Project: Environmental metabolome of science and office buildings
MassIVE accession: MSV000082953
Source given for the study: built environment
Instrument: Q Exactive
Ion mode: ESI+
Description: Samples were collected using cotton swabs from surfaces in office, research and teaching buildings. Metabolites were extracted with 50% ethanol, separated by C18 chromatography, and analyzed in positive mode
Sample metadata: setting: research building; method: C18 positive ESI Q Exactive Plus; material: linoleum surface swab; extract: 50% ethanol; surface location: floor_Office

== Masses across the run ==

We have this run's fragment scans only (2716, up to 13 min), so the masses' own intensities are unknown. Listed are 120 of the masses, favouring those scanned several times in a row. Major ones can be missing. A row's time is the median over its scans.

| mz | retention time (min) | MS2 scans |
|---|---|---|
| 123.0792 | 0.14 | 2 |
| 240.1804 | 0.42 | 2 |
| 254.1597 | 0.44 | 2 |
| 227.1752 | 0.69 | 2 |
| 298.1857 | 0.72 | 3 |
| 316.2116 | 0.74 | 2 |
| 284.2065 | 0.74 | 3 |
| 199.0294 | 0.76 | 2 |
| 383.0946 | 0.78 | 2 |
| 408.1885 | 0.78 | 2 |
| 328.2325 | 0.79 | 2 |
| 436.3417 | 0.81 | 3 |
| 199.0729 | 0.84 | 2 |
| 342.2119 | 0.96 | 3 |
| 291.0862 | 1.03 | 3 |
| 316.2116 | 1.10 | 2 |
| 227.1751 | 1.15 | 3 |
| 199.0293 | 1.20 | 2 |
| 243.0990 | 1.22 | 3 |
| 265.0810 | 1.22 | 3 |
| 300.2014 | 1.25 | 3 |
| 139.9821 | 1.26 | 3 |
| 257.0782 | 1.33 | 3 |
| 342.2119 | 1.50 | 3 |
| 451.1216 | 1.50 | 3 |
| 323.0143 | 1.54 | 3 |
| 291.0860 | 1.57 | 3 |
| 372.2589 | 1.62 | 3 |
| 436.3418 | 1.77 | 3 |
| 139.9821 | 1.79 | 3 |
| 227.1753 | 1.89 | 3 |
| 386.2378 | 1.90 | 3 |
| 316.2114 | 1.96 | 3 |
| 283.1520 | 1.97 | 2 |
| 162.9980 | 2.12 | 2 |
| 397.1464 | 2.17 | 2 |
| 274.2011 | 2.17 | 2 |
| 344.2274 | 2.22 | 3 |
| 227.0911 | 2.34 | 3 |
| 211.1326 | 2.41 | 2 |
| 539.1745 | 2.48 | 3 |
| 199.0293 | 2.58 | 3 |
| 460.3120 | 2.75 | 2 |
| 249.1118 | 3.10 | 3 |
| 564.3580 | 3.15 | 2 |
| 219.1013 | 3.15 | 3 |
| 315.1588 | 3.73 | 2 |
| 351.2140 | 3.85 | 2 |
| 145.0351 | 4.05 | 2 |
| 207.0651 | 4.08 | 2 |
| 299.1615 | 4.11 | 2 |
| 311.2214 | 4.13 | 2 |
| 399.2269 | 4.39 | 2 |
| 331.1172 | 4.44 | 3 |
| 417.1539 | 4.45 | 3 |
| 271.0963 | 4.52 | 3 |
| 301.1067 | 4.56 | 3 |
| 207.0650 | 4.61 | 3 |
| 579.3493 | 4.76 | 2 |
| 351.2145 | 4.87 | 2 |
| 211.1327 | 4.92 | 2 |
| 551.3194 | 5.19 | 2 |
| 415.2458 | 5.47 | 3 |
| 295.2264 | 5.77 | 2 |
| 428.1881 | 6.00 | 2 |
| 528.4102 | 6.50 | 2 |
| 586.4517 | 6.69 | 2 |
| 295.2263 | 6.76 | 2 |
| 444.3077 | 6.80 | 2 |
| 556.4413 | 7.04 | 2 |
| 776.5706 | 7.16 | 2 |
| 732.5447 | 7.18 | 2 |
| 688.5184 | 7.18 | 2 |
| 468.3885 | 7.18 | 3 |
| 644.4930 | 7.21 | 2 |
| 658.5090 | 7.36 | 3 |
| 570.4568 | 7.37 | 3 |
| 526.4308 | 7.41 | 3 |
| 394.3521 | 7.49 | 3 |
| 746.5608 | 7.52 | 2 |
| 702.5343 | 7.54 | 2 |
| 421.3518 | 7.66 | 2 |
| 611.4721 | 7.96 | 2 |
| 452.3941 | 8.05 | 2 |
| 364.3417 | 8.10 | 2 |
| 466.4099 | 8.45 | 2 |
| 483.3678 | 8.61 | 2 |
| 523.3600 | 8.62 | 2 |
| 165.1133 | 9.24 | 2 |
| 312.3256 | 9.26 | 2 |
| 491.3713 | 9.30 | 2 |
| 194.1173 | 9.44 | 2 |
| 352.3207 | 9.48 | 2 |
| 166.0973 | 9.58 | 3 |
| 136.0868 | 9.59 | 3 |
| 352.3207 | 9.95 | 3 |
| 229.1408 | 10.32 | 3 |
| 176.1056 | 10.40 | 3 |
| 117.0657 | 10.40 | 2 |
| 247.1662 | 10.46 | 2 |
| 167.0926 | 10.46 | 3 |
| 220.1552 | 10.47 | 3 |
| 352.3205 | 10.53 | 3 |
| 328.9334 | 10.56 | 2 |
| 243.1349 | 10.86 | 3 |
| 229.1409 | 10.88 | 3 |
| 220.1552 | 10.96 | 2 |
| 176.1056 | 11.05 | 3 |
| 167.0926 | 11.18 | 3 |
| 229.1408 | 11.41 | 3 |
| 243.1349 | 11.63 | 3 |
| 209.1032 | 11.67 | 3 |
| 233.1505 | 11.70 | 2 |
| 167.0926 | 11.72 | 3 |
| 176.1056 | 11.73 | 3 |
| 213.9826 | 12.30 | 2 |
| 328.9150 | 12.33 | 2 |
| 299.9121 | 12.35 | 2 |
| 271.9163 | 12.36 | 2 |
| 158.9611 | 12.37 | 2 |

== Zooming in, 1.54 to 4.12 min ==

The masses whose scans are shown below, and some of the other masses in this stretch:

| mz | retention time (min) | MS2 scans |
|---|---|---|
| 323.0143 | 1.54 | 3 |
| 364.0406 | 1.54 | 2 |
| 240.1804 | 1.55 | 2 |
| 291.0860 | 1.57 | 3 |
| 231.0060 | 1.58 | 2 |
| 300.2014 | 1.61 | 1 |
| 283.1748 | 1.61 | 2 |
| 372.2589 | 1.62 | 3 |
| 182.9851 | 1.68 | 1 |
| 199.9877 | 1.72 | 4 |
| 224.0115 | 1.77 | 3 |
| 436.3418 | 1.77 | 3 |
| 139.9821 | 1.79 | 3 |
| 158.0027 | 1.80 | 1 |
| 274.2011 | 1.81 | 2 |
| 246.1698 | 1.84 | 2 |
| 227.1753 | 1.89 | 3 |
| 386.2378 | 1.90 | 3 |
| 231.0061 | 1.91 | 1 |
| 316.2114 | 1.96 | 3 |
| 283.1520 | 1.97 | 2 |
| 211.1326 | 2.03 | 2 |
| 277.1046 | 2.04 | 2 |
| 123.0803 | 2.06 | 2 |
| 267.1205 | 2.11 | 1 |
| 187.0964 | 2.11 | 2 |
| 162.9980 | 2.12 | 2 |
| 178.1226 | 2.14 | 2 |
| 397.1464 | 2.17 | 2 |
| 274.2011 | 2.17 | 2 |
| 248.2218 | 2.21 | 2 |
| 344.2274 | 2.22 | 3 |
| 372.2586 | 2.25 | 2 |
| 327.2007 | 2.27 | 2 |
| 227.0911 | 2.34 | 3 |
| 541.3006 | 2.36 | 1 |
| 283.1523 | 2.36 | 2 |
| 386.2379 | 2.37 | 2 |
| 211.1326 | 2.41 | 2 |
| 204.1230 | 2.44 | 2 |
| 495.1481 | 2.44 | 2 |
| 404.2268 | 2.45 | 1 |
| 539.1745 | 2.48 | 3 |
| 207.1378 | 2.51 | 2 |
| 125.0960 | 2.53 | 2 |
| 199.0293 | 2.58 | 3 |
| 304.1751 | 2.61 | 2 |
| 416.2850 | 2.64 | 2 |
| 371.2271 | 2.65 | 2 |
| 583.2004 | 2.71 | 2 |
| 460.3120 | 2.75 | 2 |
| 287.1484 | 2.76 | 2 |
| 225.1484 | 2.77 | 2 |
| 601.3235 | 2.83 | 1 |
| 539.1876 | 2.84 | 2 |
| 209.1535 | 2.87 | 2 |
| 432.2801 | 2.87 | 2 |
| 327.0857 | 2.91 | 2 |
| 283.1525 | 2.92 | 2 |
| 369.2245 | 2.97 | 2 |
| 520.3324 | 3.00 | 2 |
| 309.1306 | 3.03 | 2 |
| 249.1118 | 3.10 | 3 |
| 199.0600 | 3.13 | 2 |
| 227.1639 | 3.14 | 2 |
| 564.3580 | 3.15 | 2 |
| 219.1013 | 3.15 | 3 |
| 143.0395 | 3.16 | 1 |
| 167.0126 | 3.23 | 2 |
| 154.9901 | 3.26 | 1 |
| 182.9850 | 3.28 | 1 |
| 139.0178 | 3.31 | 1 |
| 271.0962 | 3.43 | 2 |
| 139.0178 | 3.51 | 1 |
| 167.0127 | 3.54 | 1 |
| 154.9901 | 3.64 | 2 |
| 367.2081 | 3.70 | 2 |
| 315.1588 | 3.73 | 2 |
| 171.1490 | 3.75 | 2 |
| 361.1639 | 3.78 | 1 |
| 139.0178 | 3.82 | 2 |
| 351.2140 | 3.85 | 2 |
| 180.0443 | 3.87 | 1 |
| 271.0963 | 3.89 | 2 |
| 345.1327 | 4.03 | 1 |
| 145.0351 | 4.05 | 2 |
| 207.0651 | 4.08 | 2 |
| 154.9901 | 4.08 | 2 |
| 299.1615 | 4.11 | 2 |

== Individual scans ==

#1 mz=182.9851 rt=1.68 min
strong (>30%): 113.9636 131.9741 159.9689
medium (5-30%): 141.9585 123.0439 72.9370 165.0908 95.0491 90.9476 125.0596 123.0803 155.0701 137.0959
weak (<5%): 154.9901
Reads as iron adduct ion (FeC5H7N2O2+). This scan alone may not settle the call. Estimated probability 0.92.

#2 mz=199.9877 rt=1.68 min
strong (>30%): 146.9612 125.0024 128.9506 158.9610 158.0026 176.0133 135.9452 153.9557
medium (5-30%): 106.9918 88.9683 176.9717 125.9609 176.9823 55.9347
Reads as iron adduct ion (FeC5H8N2O3+). Estimated probability 0.95.

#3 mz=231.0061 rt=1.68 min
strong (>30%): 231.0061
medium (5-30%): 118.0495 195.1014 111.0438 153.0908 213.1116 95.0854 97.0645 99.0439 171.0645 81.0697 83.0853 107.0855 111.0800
Low-mass fragments fit 111.0438 C6H7O2+, 99.0439 C5H7O2+.

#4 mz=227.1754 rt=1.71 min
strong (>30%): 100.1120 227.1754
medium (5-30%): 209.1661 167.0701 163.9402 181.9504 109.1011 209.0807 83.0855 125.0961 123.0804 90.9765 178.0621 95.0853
Ion formula probably C12H23N2O2+. Estimated probability 0.90.
Peak formulas, by exact mass:
  227.1754 precursor
  125.0961 C8H13O+ (C4H10N2O lost)
  123.0804 C8H11O+ (C4H12N2O lost)
  109.1011 C8H13+ (C4H10N2O2 lost)
  100.1120 C6H14N+ (C6H9NO2 lost)
  95.0853 C7H11+ (C5H12N2O2 lost)
  83.0855 C6H11+ (C6H12N2O2 lost)

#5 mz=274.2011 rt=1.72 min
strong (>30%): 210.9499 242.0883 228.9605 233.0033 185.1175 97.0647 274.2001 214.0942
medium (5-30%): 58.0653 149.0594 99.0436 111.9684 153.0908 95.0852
Composition C14H28NO4+; not identified further. This scan alone may not settle the call. Much of the strong signal is not assigned to this ion.

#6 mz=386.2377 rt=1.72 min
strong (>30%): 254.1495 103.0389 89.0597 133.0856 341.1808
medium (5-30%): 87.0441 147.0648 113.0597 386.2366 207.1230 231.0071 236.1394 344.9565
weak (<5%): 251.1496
Likely formula C16H32O9 ([M+NH4]+, ion C16H36NO9+). Estimated probability 0.86.
Peak formulas, by exact mass:
  386.2366 precursor
  341.1808 C14H29O9+ (C2H7N lost)
  251.1496 C11H23O6+ (C5H13NO3 lost)
  207.1230 C9H19O5+ (C7H17NO4 lost)
  147.0648 C6H11O4+
  133.0856 C6H13O3+
  113.0597 C6H9O2+
  103.0389 C4H7O3+
  89.0597 C4H9O2+
  87.0441 C4H7O2+
Chance of each structure for C16H32O9 [M+NH4]+:
  CCOC(=O)COCCOCCOCCOCCOCCOCCO (0.15)
  something else (0.85)

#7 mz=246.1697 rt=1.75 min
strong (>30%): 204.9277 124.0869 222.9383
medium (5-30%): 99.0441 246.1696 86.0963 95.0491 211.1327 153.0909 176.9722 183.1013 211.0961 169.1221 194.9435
Composition C12H24NO4+; not identified further.

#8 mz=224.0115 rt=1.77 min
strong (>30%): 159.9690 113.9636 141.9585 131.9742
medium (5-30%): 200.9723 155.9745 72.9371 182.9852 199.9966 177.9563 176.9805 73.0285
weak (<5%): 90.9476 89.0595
Reads as inorganic or metal-containing ion. Estimated probability 0.80.

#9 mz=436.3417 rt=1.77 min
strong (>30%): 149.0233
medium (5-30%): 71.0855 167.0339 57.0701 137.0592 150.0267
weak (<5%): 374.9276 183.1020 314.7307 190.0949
Likely formula C26H42O4 ([M+NH4]+, ion C26H46NO4+). Estimated probability 0.92. Class: Benzene and substituted derivatives.
Peak formulas, by exact mass:
  167.0339 C8H7O4+
  149.0233 C8H5O3+
  137.0592 C8H9O2+
  71.0855 C5H11+
  57.0701 C4H9+
Chance of each structure for C26H42O4 [M+NH4]+:
  Dinonyl phthalate, CCCCCCCCCOC(=O)c1ccccc1C(=O)OCCCCCCCCC (0.11)
  Octyl decyl phthalate, CCCCCCCCCCOC(=O)c1ccccc1C(=O)OCCCCCCCC (0.05)
  1-O-heptyl 2-O-undecyl benzene-1,2-dicarboxylate, CCCCCCCCCCCOC(=O)c1ccccc1C(=O)OCCCCCCC (0.04)
  bis(2-ethylheptyl) benzene-1,2-dicarboxylate, CCCCCC(CC)COC(=O)c1ccccc1C(=O)OCC(CC)CCCCC (0.03)
  something else (0.77)

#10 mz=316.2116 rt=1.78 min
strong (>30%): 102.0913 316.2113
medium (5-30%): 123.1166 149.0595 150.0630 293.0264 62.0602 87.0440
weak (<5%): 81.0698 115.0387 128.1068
Likely formula C16H29NO5 ([M+H]+, ion C16H30NO5+). Estimated probability 0.89. Class: Fatty Acyls.
Peak formulas, by exact mass:
  316.2113 precursor
  149.0595 C9H9O2+
  123.1166 C9H15+ (C7H15NO5 lost)
  102.0913 C5H12NO+
  87.0440 C4H7O2+
  81.0698 C6H9+
  62.0602 C2H8NO+
Chance of each structure for C16H29NO5 [M+H]+:
  COC(=O)CCC(=O)OCCN1C(C)(C)CC(O)CC1(C)C (0.11)
  CC1(C)CC(OC(=O)CCCC(=O)O)CC(C)(C)N1CCO (in silico) (0.03)
  COC(=O)CCC(=O)OC1CC(C)(C)N(CCO)C(C)(C)C1 (in silico) (0.03)
  something else (0.83)

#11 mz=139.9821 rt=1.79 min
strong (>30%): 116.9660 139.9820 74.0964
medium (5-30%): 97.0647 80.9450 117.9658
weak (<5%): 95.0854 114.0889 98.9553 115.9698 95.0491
Reads as inorganic or metal-containing ion. This scan alone may not settle the call. Estimated probability 0.78.

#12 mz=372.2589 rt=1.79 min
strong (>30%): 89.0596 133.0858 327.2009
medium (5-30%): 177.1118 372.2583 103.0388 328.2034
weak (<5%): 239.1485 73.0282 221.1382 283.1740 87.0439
Likely formula C16H34O8 ([M+NH4]+, ion C16H38NO8+). Estimated probability 0.87. Class: Organooxygen compounds.
Peak formulas, by exact mass:
  372.2583 precursor
  327.2009 C14H31O8+ (C2H7N lost)
  239.1485 C10H23O6+ (C6H15NO2 lost)
  177.1118 C8H17O4+
  133.0858 C6H13O3+
  103.0388 C4H7O3+
  89.0596 C4H9O2+
  73.0282 C3H5O2+

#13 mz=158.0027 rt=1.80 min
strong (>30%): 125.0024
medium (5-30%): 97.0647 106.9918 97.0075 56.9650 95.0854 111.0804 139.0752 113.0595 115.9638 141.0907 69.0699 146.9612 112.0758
Unknown.

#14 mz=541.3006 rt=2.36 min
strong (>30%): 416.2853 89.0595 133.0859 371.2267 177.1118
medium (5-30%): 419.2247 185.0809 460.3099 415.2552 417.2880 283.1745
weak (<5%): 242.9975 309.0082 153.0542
Low-mass fragments fit 133.0859 C6H13O3+, 89.0595 C4H9O2+.

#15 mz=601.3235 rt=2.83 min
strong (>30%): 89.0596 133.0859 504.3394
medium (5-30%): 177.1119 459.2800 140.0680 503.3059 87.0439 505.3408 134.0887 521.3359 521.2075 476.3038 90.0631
Ion formula probably C30H49O12+. The call may need more than this one scan. Estimated probability 0.64.
Peak formulas, by exact mass:
  459.2800 C20H43O11+ (C10H6O lost)
  177.1119 C8H17O4+
  133.0859 C6H13O3+
  89.0596 C4H9O2+
  87.0439 C4H7O2+
Chance of each structure for C30H48O12 [M+H]+:
  (AA-BD)3 cyclic, O=C1CCCCC(=O)OCCCCOC(=O)CCCCC(=O)OCCCCOC(=O)CCCCC(=O)OCCCCO1 (0.44)
  something else (0.56)

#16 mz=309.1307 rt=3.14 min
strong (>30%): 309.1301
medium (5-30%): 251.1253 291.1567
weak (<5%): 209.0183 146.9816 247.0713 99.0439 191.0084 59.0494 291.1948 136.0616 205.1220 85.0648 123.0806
Likely formula C14H22O6 ([M+Na]+, ion C14H22NaO6+). Estimated probability 0.76.
Peak formulas, by exact mass:
  309.1301 precursor
  251.1253 C12H20NaO4+ (C2H2O2 lost)
  205.1220 C13H17O2+
  123.0806 C8H11O+ (C6H11NaO5 lost)
  99.0439 C5H7O2+
  85.0648 C5H9O+
  59.0494 C3H7O+

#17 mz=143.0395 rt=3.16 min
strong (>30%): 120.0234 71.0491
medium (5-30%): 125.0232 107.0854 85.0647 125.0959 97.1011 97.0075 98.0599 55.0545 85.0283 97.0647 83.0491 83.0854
Low-mass fragments fit 98.0599 C5H8NO+, 97.0647 C6H9O+, 83.0491 C5H7O+, 71.0491 C4H7O+.

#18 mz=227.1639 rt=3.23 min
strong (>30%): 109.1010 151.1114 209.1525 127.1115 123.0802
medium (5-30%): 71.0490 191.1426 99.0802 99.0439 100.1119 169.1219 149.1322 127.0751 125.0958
Likely formula C13H22O3 ([M+H]+, ion C13H23O3+). Estimated probability 0.90.
Peak formulas, by exact mass:
  209.1525 C13H21O2+ (H2O lost)
  191.1426 C13H19O+ (2 H2O lost)
  169.1219 C10H17O2+ (C3H6O lost)
  151.1114 C10H15O+ (C3H8O2 lost)
  149.1322 C11H17+ (C2H6O3 lost)
  127.1115 C8H15O+ (C5H8O2 lost)
  127.0751 C7H11O2+ (C6H12O lost)
  125.0958 C8H13O+ (C5H10O2 lost)
  123.0802 C8H11O+ (C5H12O2 lost)
  109.1010 C8H13+ (C5H10O3 lost)
  99.0802 C6H11O+ (C7H12O2 lost)
  99.0439 C5H7O2+ (C8H16O lost)
  71.0490 C4H7O+ (C9H16O2 lost)
Chance of each structure for C13H22O3 [M+H]+:
  6,6-dimethyl-2,5,10-undecanetrione, CC(=O)CCCC(C)(C)C(=O)CCC(C)=O (0.17)
  something else (0.83)

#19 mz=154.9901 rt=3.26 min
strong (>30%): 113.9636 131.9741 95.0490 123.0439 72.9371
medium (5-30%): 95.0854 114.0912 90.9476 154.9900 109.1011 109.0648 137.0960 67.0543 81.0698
Reads as iron adduct ion (FeC4H7N2O+). Estimated probability 0.89.

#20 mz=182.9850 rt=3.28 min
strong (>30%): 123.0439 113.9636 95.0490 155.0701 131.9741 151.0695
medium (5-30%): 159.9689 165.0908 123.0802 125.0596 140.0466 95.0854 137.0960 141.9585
Reads as iron adduct ion (FeC5H7N2O2+). This scan alone may not settle the call. Estimated probability 0.86.

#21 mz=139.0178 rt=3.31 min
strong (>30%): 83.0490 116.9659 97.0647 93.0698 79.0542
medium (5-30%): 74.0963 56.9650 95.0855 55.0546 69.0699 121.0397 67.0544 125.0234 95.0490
Low-mass fragments fit 55.0546 C4H7+.

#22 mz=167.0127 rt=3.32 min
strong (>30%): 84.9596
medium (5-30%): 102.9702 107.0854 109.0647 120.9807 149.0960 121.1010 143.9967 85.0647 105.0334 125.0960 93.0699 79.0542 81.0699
Reads as calcium adduct ion (CaC5H7N2O2+). Estimated probability 0.54.

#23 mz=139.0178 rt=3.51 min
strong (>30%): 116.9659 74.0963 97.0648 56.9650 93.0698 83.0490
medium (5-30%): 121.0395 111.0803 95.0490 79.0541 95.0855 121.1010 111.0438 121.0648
Unassigned.

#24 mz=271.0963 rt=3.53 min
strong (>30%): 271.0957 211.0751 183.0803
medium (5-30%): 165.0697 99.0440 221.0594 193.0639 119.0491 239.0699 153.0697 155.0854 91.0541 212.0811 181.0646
[M+H]+ of C16H14O4; a weak lead is COc1cc(C=Cc2ccc(O)c(C=O)c2)ccc1O or something close to it. Estimated probability 0.51. Class: Stilbenes.
Peak formulas, by exact mass:
  271.0957 precursor
  239.0699 C15H11O3+ (CH4O lost)
  221.0594 C15H9O2+
  211.0751 C14H11O2+ (C2H4O2 lost)
  193.0639 C14H9O+ (C2H6O3 lost)
  183.0803 C13H11O+ (C3H4O3 lost)
  181.0646 C13H9O+ (C3H6O3 lost)
  165.0697 C13H9+ (C3H6O4 lost)
  155.0854 C12H11+ (C4H4O4 lost)
  153.0697 C12H9+ (C4H6O4 lost)
  119.0491 C8H7O+ (C8H8O3 lost)
  99.0440 C5H7O2+ (C11H8O2 lost)
  91.0541 C7H7+ (C9H8O4 lost)
Chance of each structure for C16H14O4 [M+H]+:
  COc1cc(C=Cc2ccc(O)c(C=O)c2)ccc1O (0.12)
  COc1cc(C=Cc2ccc(O)cc2)cc(C=O)c1O (in silico) (0.05)
  something else (0.83)

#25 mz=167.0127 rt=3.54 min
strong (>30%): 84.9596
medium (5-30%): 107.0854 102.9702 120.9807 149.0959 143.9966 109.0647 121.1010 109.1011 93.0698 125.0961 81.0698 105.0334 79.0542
Reads as calcium adduct ion (CaC5H7N2O2+). Estimated probability 0.54.

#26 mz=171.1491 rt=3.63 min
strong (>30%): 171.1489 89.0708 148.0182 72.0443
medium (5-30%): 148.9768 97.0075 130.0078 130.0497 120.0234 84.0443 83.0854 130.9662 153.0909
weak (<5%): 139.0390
Likely formula C9H18N2O ([M+H]+, ion C9H19N2O+).

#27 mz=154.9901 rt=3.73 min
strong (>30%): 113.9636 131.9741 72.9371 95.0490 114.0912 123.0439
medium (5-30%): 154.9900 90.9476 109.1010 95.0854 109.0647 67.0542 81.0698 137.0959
Reads as iron adduct ion (FeC4H7N2O+). Estimated probability 0.89.

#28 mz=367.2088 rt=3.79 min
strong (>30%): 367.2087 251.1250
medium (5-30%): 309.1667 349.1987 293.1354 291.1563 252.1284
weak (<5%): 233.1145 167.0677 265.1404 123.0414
Likely formula C18H32O6 ([M+Na]+, ion C18H32NaO6+). Estimated probability 0.88.
Peak formulas, by exact mass:
  367.2087 precursor
  349.1987 C18H30NaO5+ (H2O lost)
  309.1667 C15H26NaO5+ (C3H6O lost)
  293.1354 C14H22NaO5+ (C4H10O lost)
  291.1563 C15H24NaO4+ (C3H8O2 lost)
  265.1404 C13H22NaO4+ (C5H10O2 lost)
  251.1250 C12H20NaO4+ (C6H12O2 lost)
  233.1145 C12H18NaO3+ (C6H14O3 lost)
  167.0677 C7H12NaO3+

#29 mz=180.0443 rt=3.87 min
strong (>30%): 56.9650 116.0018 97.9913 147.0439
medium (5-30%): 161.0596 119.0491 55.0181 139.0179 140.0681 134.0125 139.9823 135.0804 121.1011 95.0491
Low-mass fragments fit 55.0181 C3H3O+.

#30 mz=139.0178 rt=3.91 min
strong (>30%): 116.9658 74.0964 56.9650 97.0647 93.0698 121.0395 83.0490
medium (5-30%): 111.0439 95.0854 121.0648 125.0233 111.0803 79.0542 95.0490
No annotation.

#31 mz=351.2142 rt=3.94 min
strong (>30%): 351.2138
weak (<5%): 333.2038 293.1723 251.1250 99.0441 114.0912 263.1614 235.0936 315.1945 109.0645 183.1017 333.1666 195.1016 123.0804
Likely formula C18H32O5 ([M+Na]+, ion C18H32NaO5+). This scan alone may not settle the call. Estimated probability 0.91.
Peak formulas, by exact mass:
  351.2138 precursor
  333.2038 C18H30NaO4+ (H2O lost)
  293.1723 C15H26NaO4+ (C3H6O lost)
  263.1614 C14H24NaO3+ (C4H8O2 lost)
  251.1250 C12H20NaO4+ (C6H12O lost)
  235.0936 C11H16NaO4+ (C7H16O lost)
  195.1016 C11H15O3+
  183.1017 C10H15O3+ (C8H17NaO2 lost)
  123.0804 C8H11O+
  109.0645 C7H9O+
  99.0441 C5H7O2+

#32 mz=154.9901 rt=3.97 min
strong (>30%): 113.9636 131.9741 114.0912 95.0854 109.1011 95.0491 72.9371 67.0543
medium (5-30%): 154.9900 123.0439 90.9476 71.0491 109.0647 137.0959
Reads as iron adduct ion (FeC4H7N2O+). This scan alone may not settle the call. Estimated probability 0.93.

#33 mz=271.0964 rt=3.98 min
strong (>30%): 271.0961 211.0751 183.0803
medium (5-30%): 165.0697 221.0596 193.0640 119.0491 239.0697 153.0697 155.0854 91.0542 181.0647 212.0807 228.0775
[M+H]+ of C16H14O4; a weak lead is COc1cc(C=Cc2ccc(O)c(C=O)c2)ccc1O or something close to it. Estimated probability 0.51. Class: Stilbenes.
Peak formulas, by exact mass:
  271.0961 precursor
  239.0697 C15H11O3+ (CH4O lost)
  228.0775 C14H12O3+•
  221.0596 C15H9O2+
  211.0751 C14H11O2+ (C2H4O2 lost)
  193.0640 C14H9O+ (C2H6O3 lost)
  183.0803 C13H11O+ (C3H4O3 lost)
  181.0647 C13H9O+ (C3H6O3 lost)
  165.0697 C13H9+ (C3H6O4 lost)
  155.0854 C12H11+ (C4H4O4 lost)
  153.0697 C12H9+ (C4H6O4 lost)
  119.0491 C8H7O+ (C8H8O3 lost)
  91.0542 C7H7+ (C9H8O4 lost)
Chance of each structure for C16H14O4 [M+H]+:
  COc1cc(C=Cc2ccc(O)c(C=O)c2)ccc1O (0.12)
  COc1cc(C=Cc2ccc(O)cc2)cc(C=O)c1O (in silico) (0.05)
  something else (0.83)

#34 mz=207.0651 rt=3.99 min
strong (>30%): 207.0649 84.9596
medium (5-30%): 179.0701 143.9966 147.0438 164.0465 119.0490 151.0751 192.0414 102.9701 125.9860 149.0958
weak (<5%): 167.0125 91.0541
Ion formula probably C11H11O4+. Estimated probability 0.81.
Peak formulas, by exact mass:
  207.0649 precursor
  192.0414 C10H8O4+•
  179.0701 C10H11O3+ (CO lost)
  164.0465 C9H8O3+•
  151.0751 C9H11O2+ (C2O2 lost)
  147.0438 C9H7O2+ (C2H4O2 lost)
  119.0490 C8H7O+ (C3H4O3 lost)
  91.0541 C7H7+ (C4H4O4 lost)

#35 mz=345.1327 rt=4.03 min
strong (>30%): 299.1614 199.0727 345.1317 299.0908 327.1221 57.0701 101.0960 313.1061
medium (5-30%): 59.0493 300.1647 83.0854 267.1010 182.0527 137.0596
Ion formula probably C19H21O6+. Estimated probability 0.86.
Peak formulas, by exact mass:
  345.1317 precursor
  327.1221 C19H19O5+ (H2O lost)
  313.1061 C18H17O5+ (CH4O lost)
  299.0908 C17H15O5+ (C2H6O lost)
  267.1010 C17H15O3+ (C2H6O3 lost)
  137.0596 C8H9O2+
  101.0960 C6H13O+
  83.0854 C6H11+
  59.0493 C3H7O+
  57.0701 C4H9+

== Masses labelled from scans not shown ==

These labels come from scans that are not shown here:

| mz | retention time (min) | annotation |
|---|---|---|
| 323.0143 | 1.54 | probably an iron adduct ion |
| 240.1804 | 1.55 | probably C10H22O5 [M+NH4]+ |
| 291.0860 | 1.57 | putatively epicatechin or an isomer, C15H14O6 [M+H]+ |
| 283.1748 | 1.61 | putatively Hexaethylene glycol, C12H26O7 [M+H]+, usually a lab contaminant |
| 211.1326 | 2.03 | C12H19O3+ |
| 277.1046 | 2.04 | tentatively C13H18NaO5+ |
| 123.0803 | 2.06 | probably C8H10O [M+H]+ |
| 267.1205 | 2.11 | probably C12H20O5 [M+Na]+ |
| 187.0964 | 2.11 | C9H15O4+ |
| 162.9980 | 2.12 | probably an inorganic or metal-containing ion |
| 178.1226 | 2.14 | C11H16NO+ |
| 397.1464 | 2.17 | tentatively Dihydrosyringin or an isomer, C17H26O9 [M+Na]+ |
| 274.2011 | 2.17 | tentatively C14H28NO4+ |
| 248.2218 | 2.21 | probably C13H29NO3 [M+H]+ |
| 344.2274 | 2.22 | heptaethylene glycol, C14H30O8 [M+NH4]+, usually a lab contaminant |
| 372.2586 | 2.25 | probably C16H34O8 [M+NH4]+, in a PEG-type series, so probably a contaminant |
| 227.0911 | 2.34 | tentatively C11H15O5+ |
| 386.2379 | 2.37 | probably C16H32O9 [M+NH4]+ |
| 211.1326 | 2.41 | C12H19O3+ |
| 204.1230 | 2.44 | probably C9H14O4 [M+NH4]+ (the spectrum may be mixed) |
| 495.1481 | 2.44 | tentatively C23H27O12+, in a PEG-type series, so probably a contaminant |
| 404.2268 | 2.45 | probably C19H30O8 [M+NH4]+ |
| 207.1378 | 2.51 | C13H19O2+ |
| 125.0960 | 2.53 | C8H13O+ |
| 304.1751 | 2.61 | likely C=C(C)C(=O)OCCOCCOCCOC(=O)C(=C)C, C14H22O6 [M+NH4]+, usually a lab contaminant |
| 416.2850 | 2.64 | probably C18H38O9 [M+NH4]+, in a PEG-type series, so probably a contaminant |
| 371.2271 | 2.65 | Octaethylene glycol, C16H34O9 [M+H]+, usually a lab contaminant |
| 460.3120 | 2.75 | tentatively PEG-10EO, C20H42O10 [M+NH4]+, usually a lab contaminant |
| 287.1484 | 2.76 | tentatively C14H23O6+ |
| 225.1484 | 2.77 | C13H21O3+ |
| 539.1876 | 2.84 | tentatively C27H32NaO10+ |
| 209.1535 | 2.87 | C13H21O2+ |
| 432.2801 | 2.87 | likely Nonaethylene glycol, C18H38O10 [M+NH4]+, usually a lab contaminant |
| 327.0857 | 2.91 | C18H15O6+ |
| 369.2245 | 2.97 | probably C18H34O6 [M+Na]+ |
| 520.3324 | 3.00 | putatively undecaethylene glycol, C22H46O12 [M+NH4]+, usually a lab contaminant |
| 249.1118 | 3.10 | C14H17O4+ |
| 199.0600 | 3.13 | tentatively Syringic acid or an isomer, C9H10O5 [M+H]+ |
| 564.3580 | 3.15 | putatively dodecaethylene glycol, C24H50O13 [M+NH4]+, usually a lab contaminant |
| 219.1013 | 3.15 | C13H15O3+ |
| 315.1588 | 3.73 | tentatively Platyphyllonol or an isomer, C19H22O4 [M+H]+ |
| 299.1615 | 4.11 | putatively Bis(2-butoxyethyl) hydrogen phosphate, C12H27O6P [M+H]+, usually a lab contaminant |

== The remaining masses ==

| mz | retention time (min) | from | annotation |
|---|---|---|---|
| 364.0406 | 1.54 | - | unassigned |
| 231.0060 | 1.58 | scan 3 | unassigned |
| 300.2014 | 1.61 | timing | probably [M+NH4]+ of the molecule that gives 283.1748 (putatively Hexaethylene glycol), usually a lab contaminant |
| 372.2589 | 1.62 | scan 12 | probably C16H34O8 [M+NH4]+ |
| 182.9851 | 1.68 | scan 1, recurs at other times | probably an iron adduct ion (perhaps background, or a peak's tail) |
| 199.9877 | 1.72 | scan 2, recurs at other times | probably an iron adduct ion (perhaps background, or a peak's tail) |
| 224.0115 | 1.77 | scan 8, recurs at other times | probably an inorganic or metal-containing ion (perhaps background, or a peak's tail) |
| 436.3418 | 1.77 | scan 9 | probably C26H42O4 [M+NH4]+ |
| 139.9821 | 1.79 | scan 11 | probably an inorganic or metal-containing ion |
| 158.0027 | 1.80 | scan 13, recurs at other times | unassigned (perhaps background, or a peak's tail) |
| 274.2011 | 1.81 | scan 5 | probably C14H28NO4+ (the spectrum may be mixed) |
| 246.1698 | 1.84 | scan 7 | probably C12H24NO4+ |
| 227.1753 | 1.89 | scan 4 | tentatively C12H23N2O2+ |
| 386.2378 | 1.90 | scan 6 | probably C16H32O9 [M+NH4]+ |
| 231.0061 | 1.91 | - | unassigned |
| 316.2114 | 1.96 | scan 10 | probably C16H29NO5 [M+H]+ |
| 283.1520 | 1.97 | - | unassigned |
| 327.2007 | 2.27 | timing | probably [M+H]+ of the molecule that gives 344.2274 (heptaethylene glycol), usually a lab contaminant |
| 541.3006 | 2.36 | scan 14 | unassigned |
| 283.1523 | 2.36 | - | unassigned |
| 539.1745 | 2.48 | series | probably a PEG-type polymer or detergent, in a series 44.026 Da apart in neutral mass |
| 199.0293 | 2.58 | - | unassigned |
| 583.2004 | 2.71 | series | probably a PEG-type polymer or detergent, in a series 44.026 Da apart in neutral mass |
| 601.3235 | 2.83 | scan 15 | tentatively C30H49O12+ |
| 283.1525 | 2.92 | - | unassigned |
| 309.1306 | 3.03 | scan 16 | probably C14H22O6 [M+Na]+ |
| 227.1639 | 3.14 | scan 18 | probably C13H22O3 [M+H]+ |
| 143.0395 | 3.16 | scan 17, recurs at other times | unassigned (perhaps background, or a peak's tail) |
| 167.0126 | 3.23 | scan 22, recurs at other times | probably a calcium adduct ion (perhaps background, or a peak's tail) |
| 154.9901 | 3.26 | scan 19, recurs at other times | probably an iron adduct ion (perhaps background, or a peak's tail) |
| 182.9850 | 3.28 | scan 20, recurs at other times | probably an iron adduct ion (perhaps background, or a peak's tail) |
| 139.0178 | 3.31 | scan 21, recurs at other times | unassigned (perhaps background, or a peak's tail) |
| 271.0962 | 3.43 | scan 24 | tentatively COc1cc(C=Cc2ccc(O)c(C=O)c2)ccc1O or an isomer, C16H14O4 [M+H]+ |
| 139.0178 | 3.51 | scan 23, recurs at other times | unassigned (perhaps background, or a peak's tail) |
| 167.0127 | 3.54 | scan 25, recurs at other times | probably a calcium adduct ion (perhaps background, or a peak's tail) |
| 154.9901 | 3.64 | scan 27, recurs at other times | probably an iron adduct ion (perhaps background, or a peak's tail) |
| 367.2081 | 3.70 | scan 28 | probably C18H32O6 [M+Na]+ |
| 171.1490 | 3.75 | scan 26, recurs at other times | probably C9H18N2O [M+H]+ (perhaps background, or a peak's tail) |
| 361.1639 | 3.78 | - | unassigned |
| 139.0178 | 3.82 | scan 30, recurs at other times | unassigned (perhaps background, or a peak's tail) |
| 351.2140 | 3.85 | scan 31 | probably C18H32O5 [M+Na]+ |
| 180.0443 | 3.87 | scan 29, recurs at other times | unassigned (perhaps background, or a peak's tail) |
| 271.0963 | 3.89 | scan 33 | tentatively COc1cc(C=Cc2ccc(O)c(C=O)c2)ccc1O or an isomer, C16H14O4 [M+H]+ |
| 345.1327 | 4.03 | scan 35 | tentatively C19H21O6+ |
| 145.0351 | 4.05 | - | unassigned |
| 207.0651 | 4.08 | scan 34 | tentatively C11H11O4+ |
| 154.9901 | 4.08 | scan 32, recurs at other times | probably an iron adduct ion (perhaps background, or a peak's tail) |

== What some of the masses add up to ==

- At 1.61 min, 2 masses probably come from one molecule, putatively Hexaethylene glycol (C12H26O7), usually a lab contaminant: 283.1748 [M+H]+ and 300.2014 [M+NH4]+.
- At 2.22 min, 2 masses probably come from one molecule, heptaethylene glycol (C14H30O8), usually a lab contaminant: 344.2274 [M+NH4]+ and 327.2007 [M+H]+.